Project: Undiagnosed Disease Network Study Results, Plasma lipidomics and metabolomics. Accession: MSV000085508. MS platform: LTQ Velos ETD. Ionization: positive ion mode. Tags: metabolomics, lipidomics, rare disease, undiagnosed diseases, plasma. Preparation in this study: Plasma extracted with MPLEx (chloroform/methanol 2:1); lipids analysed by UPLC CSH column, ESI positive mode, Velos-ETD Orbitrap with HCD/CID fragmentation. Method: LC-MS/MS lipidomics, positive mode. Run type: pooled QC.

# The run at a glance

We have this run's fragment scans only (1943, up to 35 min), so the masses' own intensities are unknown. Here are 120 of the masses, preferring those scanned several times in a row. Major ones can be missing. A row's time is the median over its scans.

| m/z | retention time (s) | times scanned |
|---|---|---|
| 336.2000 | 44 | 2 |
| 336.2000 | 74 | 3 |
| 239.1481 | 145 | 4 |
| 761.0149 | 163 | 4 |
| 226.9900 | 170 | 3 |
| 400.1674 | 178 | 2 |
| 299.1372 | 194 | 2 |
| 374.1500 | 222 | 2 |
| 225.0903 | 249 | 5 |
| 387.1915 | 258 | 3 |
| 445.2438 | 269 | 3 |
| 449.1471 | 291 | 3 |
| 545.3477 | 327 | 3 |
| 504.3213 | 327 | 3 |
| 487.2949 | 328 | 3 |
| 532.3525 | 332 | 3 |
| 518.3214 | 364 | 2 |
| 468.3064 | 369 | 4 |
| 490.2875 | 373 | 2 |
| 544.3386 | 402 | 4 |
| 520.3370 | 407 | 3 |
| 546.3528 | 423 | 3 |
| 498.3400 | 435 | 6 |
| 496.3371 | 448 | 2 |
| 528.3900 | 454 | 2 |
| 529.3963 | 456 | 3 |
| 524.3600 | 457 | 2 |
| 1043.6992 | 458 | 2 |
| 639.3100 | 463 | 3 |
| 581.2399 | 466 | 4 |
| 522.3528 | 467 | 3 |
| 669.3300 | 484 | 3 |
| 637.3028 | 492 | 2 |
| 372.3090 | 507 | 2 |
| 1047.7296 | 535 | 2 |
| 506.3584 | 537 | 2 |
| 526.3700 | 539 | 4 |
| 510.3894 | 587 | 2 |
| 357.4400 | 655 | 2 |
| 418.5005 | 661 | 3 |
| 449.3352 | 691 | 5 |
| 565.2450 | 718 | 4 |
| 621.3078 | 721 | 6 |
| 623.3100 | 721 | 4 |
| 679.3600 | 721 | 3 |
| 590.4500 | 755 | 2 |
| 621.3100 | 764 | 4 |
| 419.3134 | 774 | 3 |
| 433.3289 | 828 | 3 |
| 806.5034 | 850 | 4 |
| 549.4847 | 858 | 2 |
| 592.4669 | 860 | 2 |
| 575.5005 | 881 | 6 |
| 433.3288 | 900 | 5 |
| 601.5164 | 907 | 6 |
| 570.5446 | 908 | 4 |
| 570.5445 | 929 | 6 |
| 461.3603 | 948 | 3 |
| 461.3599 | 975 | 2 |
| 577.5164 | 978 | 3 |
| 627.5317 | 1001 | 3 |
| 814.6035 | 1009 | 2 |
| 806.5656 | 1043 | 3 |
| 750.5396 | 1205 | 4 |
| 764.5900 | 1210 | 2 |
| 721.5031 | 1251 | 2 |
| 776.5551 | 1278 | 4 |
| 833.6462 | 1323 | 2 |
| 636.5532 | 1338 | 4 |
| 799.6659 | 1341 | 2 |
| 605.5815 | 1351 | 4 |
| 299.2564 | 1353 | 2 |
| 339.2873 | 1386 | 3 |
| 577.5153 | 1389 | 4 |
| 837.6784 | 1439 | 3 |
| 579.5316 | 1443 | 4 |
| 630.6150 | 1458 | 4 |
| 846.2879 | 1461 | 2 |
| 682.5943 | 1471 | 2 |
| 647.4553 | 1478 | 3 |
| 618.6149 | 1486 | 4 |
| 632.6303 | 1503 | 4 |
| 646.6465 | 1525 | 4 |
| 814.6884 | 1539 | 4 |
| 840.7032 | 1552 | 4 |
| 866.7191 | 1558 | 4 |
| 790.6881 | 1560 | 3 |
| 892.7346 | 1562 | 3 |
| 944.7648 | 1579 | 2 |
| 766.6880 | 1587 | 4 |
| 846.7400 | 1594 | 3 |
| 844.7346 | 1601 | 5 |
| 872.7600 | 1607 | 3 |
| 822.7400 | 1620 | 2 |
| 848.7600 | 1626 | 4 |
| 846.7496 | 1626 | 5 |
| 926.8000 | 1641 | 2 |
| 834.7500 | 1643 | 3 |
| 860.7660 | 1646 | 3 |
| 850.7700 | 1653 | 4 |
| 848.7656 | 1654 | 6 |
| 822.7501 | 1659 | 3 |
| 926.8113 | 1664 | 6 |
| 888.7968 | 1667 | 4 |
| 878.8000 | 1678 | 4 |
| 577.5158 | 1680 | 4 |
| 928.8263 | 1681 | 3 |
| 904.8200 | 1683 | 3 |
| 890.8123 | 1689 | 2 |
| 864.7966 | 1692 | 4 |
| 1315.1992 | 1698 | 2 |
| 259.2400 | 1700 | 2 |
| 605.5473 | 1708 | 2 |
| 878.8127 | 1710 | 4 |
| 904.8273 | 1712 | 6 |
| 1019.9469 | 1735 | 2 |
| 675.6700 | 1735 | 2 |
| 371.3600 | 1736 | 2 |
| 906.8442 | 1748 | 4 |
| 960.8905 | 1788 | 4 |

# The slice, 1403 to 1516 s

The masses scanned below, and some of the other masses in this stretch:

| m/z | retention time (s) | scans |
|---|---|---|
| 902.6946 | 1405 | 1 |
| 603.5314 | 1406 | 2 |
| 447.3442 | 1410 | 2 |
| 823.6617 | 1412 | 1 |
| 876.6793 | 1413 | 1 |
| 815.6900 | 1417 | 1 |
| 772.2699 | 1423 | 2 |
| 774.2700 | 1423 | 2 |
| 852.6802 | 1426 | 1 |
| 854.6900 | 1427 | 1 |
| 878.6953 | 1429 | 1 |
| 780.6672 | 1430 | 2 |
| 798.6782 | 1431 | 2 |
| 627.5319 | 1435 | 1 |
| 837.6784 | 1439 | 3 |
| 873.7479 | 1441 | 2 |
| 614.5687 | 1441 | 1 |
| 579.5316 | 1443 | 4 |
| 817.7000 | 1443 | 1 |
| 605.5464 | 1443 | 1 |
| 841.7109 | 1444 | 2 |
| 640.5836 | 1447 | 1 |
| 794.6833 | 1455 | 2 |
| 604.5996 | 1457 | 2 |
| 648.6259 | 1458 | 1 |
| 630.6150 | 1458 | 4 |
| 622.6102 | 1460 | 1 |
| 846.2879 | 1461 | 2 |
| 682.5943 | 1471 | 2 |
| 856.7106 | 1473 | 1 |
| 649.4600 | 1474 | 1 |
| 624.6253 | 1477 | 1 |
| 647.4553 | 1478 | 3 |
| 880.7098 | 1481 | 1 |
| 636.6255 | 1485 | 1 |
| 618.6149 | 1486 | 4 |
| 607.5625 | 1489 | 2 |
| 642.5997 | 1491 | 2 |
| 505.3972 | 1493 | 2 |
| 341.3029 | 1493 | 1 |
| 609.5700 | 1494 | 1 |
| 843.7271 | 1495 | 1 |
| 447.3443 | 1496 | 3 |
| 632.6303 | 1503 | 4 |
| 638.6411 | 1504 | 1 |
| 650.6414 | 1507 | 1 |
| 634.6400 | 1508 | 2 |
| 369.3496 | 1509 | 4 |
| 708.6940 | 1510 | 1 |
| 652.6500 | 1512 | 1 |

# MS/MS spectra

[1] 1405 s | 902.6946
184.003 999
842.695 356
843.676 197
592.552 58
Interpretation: Tentatively the lipid PC O-46:7 (C54H96NO7P, [M+H]+). A better scan would help confirm this. Estimated probability 0.67.

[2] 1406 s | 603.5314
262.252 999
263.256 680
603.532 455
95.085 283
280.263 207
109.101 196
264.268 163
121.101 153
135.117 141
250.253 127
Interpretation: Ion formula probably C39H71O4+. A better scan would help confirm this. Much of the strong signal is not assigned to this ion.

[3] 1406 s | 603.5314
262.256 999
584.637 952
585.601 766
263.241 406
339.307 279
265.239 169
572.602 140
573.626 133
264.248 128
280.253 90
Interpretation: Ion formula probably C39H71O4+. Much of the strong signal is not assigned to this ion.

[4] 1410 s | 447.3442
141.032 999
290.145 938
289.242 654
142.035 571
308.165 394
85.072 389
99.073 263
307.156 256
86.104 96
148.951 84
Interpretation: Ion formula probably C28H47O4+. A better scan would help confirm this. Much of the strong signal is not assigned to this ion.

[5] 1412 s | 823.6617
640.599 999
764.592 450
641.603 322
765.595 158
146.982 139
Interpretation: Ion C46H93N2NaO6P+, likely [M+Na]+ of C46H93N2O6P; structure open. Estimated probability 0.90. Likely class: Sphingolipids.
Peaks: 146.982 C2H5NaO4P+ | 764.592 C43H84NNaO6P+

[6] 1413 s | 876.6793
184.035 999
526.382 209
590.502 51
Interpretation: Ion formula probably C52H95NO7P+. A better scan would help confirm this.

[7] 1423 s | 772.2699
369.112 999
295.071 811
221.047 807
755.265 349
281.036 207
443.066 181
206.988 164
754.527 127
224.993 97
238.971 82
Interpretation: Reads as siloxane background ion. A better scan would help confirm this. Estimated probability 0.93.

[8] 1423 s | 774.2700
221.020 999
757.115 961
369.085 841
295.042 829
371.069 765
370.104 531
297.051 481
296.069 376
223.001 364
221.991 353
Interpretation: Reads as siloxane background ion. A better scan would help confirm this. Estimated probability 0.93.

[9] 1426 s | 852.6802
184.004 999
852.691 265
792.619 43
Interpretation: Ion formula probably C50H95NO7P+. A better scan would help confirm this.

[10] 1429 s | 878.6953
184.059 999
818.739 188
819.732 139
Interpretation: Ion C52H97NO7P+, likely [M+H]+ of C52H96NO7P; structure open. A better scan would help confirm this. Estimated probability 0.75.
Peaks: 184.059 C8H10NO4+

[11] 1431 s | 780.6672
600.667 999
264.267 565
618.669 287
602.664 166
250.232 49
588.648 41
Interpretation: Ion formula probably C47H90NO7+.

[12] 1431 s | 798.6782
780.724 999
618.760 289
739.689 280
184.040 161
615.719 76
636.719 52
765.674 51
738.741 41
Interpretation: Ion formula probably C47H92NO8+. A better scan would help confirm this.

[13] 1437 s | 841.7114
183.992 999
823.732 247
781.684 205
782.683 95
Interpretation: The ion is C49H98N2O6P+. A better scan would help confirm this.

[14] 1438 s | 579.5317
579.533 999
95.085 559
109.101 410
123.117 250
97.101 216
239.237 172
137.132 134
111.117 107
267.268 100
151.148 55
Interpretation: Ion formula probably C37H71O4+.
Peaks: 95.085 C7H11+ | 97.101 C7H13+ | 109.101 C8H13+ | 111.117 C8H15+ | 123.117 C9H15+ | 137.132 C10H17+ | 151.148 C11H19+ | 239.237 C16H31O+ | 267.268 C18H35O+ | 579.533 C37H71O4+ (precursor)

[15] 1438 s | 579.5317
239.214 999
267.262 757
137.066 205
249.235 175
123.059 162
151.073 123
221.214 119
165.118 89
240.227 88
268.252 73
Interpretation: The ion is C37H71O4+. A better scan would help confirm this.

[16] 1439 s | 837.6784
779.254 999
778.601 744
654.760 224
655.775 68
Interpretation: The ion is C47H95N2NaO6P+. A better scan would help confirm this. Much of the strong signal is not assigned to this ion.

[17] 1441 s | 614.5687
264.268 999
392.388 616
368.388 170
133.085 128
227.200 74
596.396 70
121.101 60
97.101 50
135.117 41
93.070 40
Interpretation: Ion formula probably C37H76NO5+. Estimated probability 0.57.
Peaks: 93.070 C7H9+ | 97.101 C7H13+ | 121.101 C9H13+ | 135.117 C10H15+ | 227.200 C14H27O2+ | 264.268 C18H34N+ | 368.388 C24H50NO+

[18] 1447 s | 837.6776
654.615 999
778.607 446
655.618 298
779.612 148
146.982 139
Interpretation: Ion C47H95N2NaO6P+, likely [M+Na]+ of C47H95N2O6P; structure open. Estimated probability 0.99. Likely class: Sphingolipids.
Peaks: 146.982 C2H5NaO4P+ | 778.607 C44H86NNaO6P+

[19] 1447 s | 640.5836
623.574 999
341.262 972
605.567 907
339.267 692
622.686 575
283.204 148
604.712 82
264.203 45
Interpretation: Ion formula probably C39H78NO5+. A better scan would help confirm this. Much of the strong signal is not assigned to this ion.

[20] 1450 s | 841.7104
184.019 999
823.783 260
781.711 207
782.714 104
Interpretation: The ion is C49H98N2O6P+. A better scan would help confirm this.

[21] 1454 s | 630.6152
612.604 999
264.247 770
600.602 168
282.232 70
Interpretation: The ion is C42H80NO2+. A better scan would help confirm this.

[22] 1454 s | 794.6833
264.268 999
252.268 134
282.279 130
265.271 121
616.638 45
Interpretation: Ion C48H92NO7+, likely [M+H-H2O]+ of C48H93NO8; structure open. Estimated probability 0.99. Likely class: Sphingolipids.
Peaks: 252.268 C17H34N+ | 264.268 C18H34N+ | 282.279 C18H36NO+ | 616.638 C42H82NO+

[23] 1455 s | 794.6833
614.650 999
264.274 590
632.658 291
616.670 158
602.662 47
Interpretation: Ion formula probably C48H92NO7+. A better scan would help confirm this.

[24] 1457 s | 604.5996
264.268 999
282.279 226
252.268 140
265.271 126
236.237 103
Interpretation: Fragments are those of a ceramide. Mass fits Cer 18:1;O2/22:0, C40H79NO3, as [M+H-H2O]+.
Peaks: 236.237 C16H30N+ | 252.268 C17H34N+ | 264.268 C18H34N+ | 282.279 C18H36NO+

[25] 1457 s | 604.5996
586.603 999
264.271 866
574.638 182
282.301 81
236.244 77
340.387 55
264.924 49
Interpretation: Ion formula probably C40H78NO2+. Much of the strong signal is not assigned to this ion.

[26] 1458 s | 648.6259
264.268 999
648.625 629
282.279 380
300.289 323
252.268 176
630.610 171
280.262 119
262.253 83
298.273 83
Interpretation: Level 3: Cer 18:1;O2/24:1 | C42H81NO3 | [M+H]+.
Peaks: 252.268 C17H34N+ | 262.253 C18H32N+ | 264.268 C18H34N+ | 280.262 C18H34NO+ | 282.279 C18H36NO+ | 298.273 C18H36NO2+ | 300.289 C18H38NO2+ | 648.625 C42H82NO3+ (precursor)

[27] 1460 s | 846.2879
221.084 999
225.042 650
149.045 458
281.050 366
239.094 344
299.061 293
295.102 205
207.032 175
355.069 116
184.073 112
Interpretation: Fragments with one fitting formula: 149.045 C5H9O5+.

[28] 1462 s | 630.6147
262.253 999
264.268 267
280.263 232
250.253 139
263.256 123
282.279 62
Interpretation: Comes out with scan 26, and the two masses fit one molecule, C42H81NO3, as [M+H]+ there and [M+H-H2O]+ here. That would make the ion C42H80NO2+.
Peaks: 250.253 C17H32N+ | 262.253 C18H32N+ | 264.268 C18H34N+ | 280.263 C18H34NO+ | 282.279 C18H36NO+

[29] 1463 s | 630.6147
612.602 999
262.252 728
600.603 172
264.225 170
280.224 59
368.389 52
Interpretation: Elutes with scan 26, and the two masses fit one molecule, C42H81NO3, as [M+H]+ there and [M+H-H2O]+ here. That would make the ion C42H80NO2+.

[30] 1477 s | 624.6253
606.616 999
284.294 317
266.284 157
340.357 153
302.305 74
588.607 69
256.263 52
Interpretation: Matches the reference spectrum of Cer 40:0;O2: C40H81NO3, ion [M+H]+. Sum composition; the individual chains are not resolved. Class: ceramide.
Peaks: 256.263 C16H34NO+ | 266.284 C18H36N+ | 284.294 C18H38NO+ | 302.305 C18H40NO2+ | 340.357 C22H46NO+ | 588.607 C40H78NO+ | 606.616 C40H80NO2+

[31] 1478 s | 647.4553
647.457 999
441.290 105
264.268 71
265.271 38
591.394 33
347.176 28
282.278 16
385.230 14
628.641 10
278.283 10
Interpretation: Ion C42H64O3P+, likely [M+H]+ of C42H63O3P; structure open. Estimated probability 0.85. Likely class: Benzene and substituted derivatives.
Peaks: 347.176 C20H28O3P+ | 591.394 C38H56O3P+ | 647.457 C42H64O3P+ (precursor)

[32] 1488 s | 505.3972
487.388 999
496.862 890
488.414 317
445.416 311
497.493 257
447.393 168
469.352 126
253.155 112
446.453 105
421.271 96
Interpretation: Ion formula probably C30H53N2O4+.

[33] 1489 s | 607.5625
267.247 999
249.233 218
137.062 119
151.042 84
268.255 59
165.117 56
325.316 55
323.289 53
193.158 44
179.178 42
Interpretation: The ion is C39H75O4+. A better scan would help confirm this.

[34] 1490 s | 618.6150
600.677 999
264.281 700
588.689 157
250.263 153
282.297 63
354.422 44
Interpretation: The ion is C41H80NO2+. A better scan would help confirm this. Much of the strong signal is not assigned to this ion.

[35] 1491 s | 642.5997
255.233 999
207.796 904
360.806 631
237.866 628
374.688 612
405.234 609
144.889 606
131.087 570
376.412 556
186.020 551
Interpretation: Ion formula probably C39H80NO5+. A better scan would help confirm this.

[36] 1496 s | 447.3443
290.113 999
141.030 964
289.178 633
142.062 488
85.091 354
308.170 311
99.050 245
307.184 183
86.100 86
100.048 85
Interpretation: Ion C28H47O4+, likely [M+H]+ of C28H46O4; structure open. Much of the strong signal is not assigned to this ion.

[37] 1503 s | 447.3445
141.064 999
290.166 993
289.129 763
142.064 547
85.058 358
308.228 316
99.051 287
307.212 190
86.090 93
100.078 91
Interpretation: Ion formula probably C28H47O4+. A better scan would help confirm this. Much of the strong signal is not assigned to this ion.

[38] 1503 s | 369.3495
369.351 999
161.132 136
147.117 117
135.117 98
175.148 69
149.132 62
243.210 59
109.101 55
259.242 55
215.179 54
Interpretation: The ion is C27H45+. Estimated probability 1.00. Likely class: Steroids and steroid derivatives.
Peaks: 109.101 C8H13+ | 135.117 C10H15+ | 147.117 C11H15+ | 149.132 C11H17+ | 161.132 C12H17+ | 175.148 C13H19+ | 215.179 C16H23+ | 243.210 C18H27+ | 259.242 C19H31+ | 369.351 C27H45+ (precursor)

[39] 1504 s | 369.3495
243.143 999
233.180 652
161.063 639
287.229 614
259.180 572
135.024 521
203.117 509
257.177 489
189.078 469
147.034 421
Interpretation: The ion is C27H45+. A better scan would help confirm this. Much of the strong signal is not assigned to this ion.

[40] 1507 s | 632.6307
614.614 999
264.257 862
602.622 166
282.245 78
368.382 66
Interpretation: The ion is C42H82NO2+. A better scan would help confirm this.

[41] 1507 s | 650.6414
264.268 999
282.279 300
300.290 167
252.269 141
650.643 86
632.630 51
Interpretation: Fragments are those of a ceramide. Mass fits Cer 18:1;O2/24:0, C42H83NO3, as [M+H]+.
Peaks: 264.268 C18H34N+ | 282.279 C18H36NO+ | 650.643 C42H84NO3+ (precursor)

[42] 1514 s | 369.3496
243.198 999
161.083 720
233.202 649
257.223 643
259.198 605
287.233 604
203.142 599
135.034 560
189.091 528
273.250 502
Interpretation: Ion formula probably C27H45+. A better scan would help confirm this. Much of the strong signal is not assigned to this ion.

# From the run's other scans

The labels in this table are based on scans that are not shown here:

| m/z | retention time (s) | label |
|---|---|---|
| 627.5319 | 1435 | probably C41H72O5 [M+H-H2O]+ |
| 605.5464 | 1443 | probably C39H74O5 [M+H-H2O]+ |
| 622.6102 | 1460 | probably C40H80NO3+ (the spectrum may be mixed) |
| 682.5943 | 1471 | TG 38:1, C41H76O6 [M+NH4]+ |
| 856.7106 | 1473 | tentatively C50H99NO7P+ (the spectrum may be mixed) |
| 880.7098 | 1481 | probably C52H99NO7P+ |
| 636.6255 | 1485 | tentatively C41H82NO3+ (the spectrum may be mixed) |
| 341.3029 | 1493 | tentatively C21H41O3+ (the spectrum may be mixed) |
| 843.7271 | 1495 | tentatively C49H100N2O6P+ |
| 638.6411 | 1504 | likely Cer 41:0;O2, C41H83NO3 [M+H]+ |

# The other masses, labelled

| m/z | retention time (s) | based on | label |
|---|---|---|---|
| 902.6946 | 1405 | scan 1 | tentatively PC O-46:7, C54H96NO7P [M+H]+ |
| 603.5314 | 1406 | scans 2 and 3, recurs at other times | tentatively C39H71O4+ (the spectrum may be mixed) (perhaps background, or a peak's tail) |
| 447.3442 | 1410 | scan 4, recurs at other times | tentatively C28H47O4+ (the spectrum may be mixed) (perhaps background, or a peak's tail) |
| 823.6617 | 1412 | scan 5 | probably C46H93N2O6P [M+Na]+ |
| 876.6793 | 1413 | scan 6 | tentatively C52H95NO7P+ |
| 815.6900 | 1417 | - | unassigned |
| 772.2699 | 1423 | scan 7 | probably a siloxane background ion |
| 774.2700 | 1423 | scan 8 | probably a siloxane background ion |
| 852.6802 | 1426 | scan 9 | tentatively C50H95NO7P+ |
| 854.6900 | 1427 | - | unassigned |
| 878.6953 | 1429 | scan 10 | probably C52H96NO7P [M+H]+ |
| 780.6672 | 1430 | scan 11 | tentatively C47H90NO7+ |
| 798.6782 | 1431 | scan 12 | tentatively C47H92NO8+ |
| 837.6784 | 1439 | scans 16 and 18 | probably C47H95N2O6P [M+Na]+ |
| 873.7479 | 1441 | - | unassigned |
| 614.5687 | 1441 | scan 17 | tentatively C37H76NO5+ |
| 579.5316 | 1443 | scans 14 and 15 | tentatively C37H71O4+ |
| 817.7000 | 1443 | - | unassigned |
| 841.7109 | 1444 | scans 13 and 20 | probably C49H98N2O6P+ |
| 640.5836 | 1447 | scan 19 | tentatively C39H78NO5+ (the spectrum may be mixed) |
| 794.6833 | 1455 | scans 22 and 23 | probably C48H93NO8 [M+H-H2O]+ |
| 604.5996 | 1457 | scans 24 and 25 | Cer 18:1;O2/22:0, C40H79NO3 [M+H-H2O]+ |
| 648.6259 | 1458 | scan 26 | Cer 18:1;O2/24:1, C42H81NO3 [M+H]+ |
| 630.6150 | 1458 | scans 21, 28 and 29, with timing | probably [M+H-H2O]+ of the molecule that gives 648.6259 (Cer 18:1;O2/24:1) |
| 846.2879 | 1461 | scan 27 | unassigned |
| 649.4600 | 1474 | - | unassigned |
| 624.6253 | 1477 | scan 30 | putatively Cer 40:0;O2, C40H81NO3 [M+H]+ |
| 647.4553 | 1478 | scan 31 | probably C42H63O3P [M+H]+ |
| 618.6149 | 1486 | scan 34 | probably C41H80NO2+ (the spectrum may be mixed) |
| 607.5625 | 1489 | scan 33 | probably C39H75O4+ |
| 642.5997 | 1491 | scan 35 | tentatively C39H80NO5+ |
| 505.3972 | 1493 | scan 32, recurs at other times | tentatively C30H53N2O4+ (perhaps background, or a peak's tail) |
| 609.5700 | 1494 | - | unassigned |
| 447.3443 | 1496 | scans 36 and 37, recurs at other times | probably C28H46O4 [M+H]+ (the spectrum may be mixed) (perhaps background, or a peak's tail) |
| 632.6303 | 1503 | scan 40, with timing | probably [M+H-H2O]+ of the molecule that gives 650.6414 (Cer 18:1;O2/24:0) |
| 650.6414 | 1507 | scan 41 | Cer 18:1;O2/24:0, C42H83NO3 [M+H]+ |
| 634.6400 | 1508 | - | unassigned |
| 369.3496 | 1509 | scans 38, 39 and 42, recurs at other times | C27H45+ (perhaps background, or a peak's tail) |
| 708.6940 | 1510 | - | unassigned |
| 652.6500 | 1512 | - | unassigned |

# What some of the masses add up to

- At 1458 s, 2 masses probably come from one molecule, Cer 18:1;O2/24:1 (C42H81NO3): 648.6259 [M+H]+ and 630.6150 [M+H-H2O]+.
- At 1507 s, 2 masses probably come from one molecule, Cer 18:1;O2/24:0 (C42H83NO3): 650.6414 [M+H]+ and 632.6303 [M+H-H2O]+.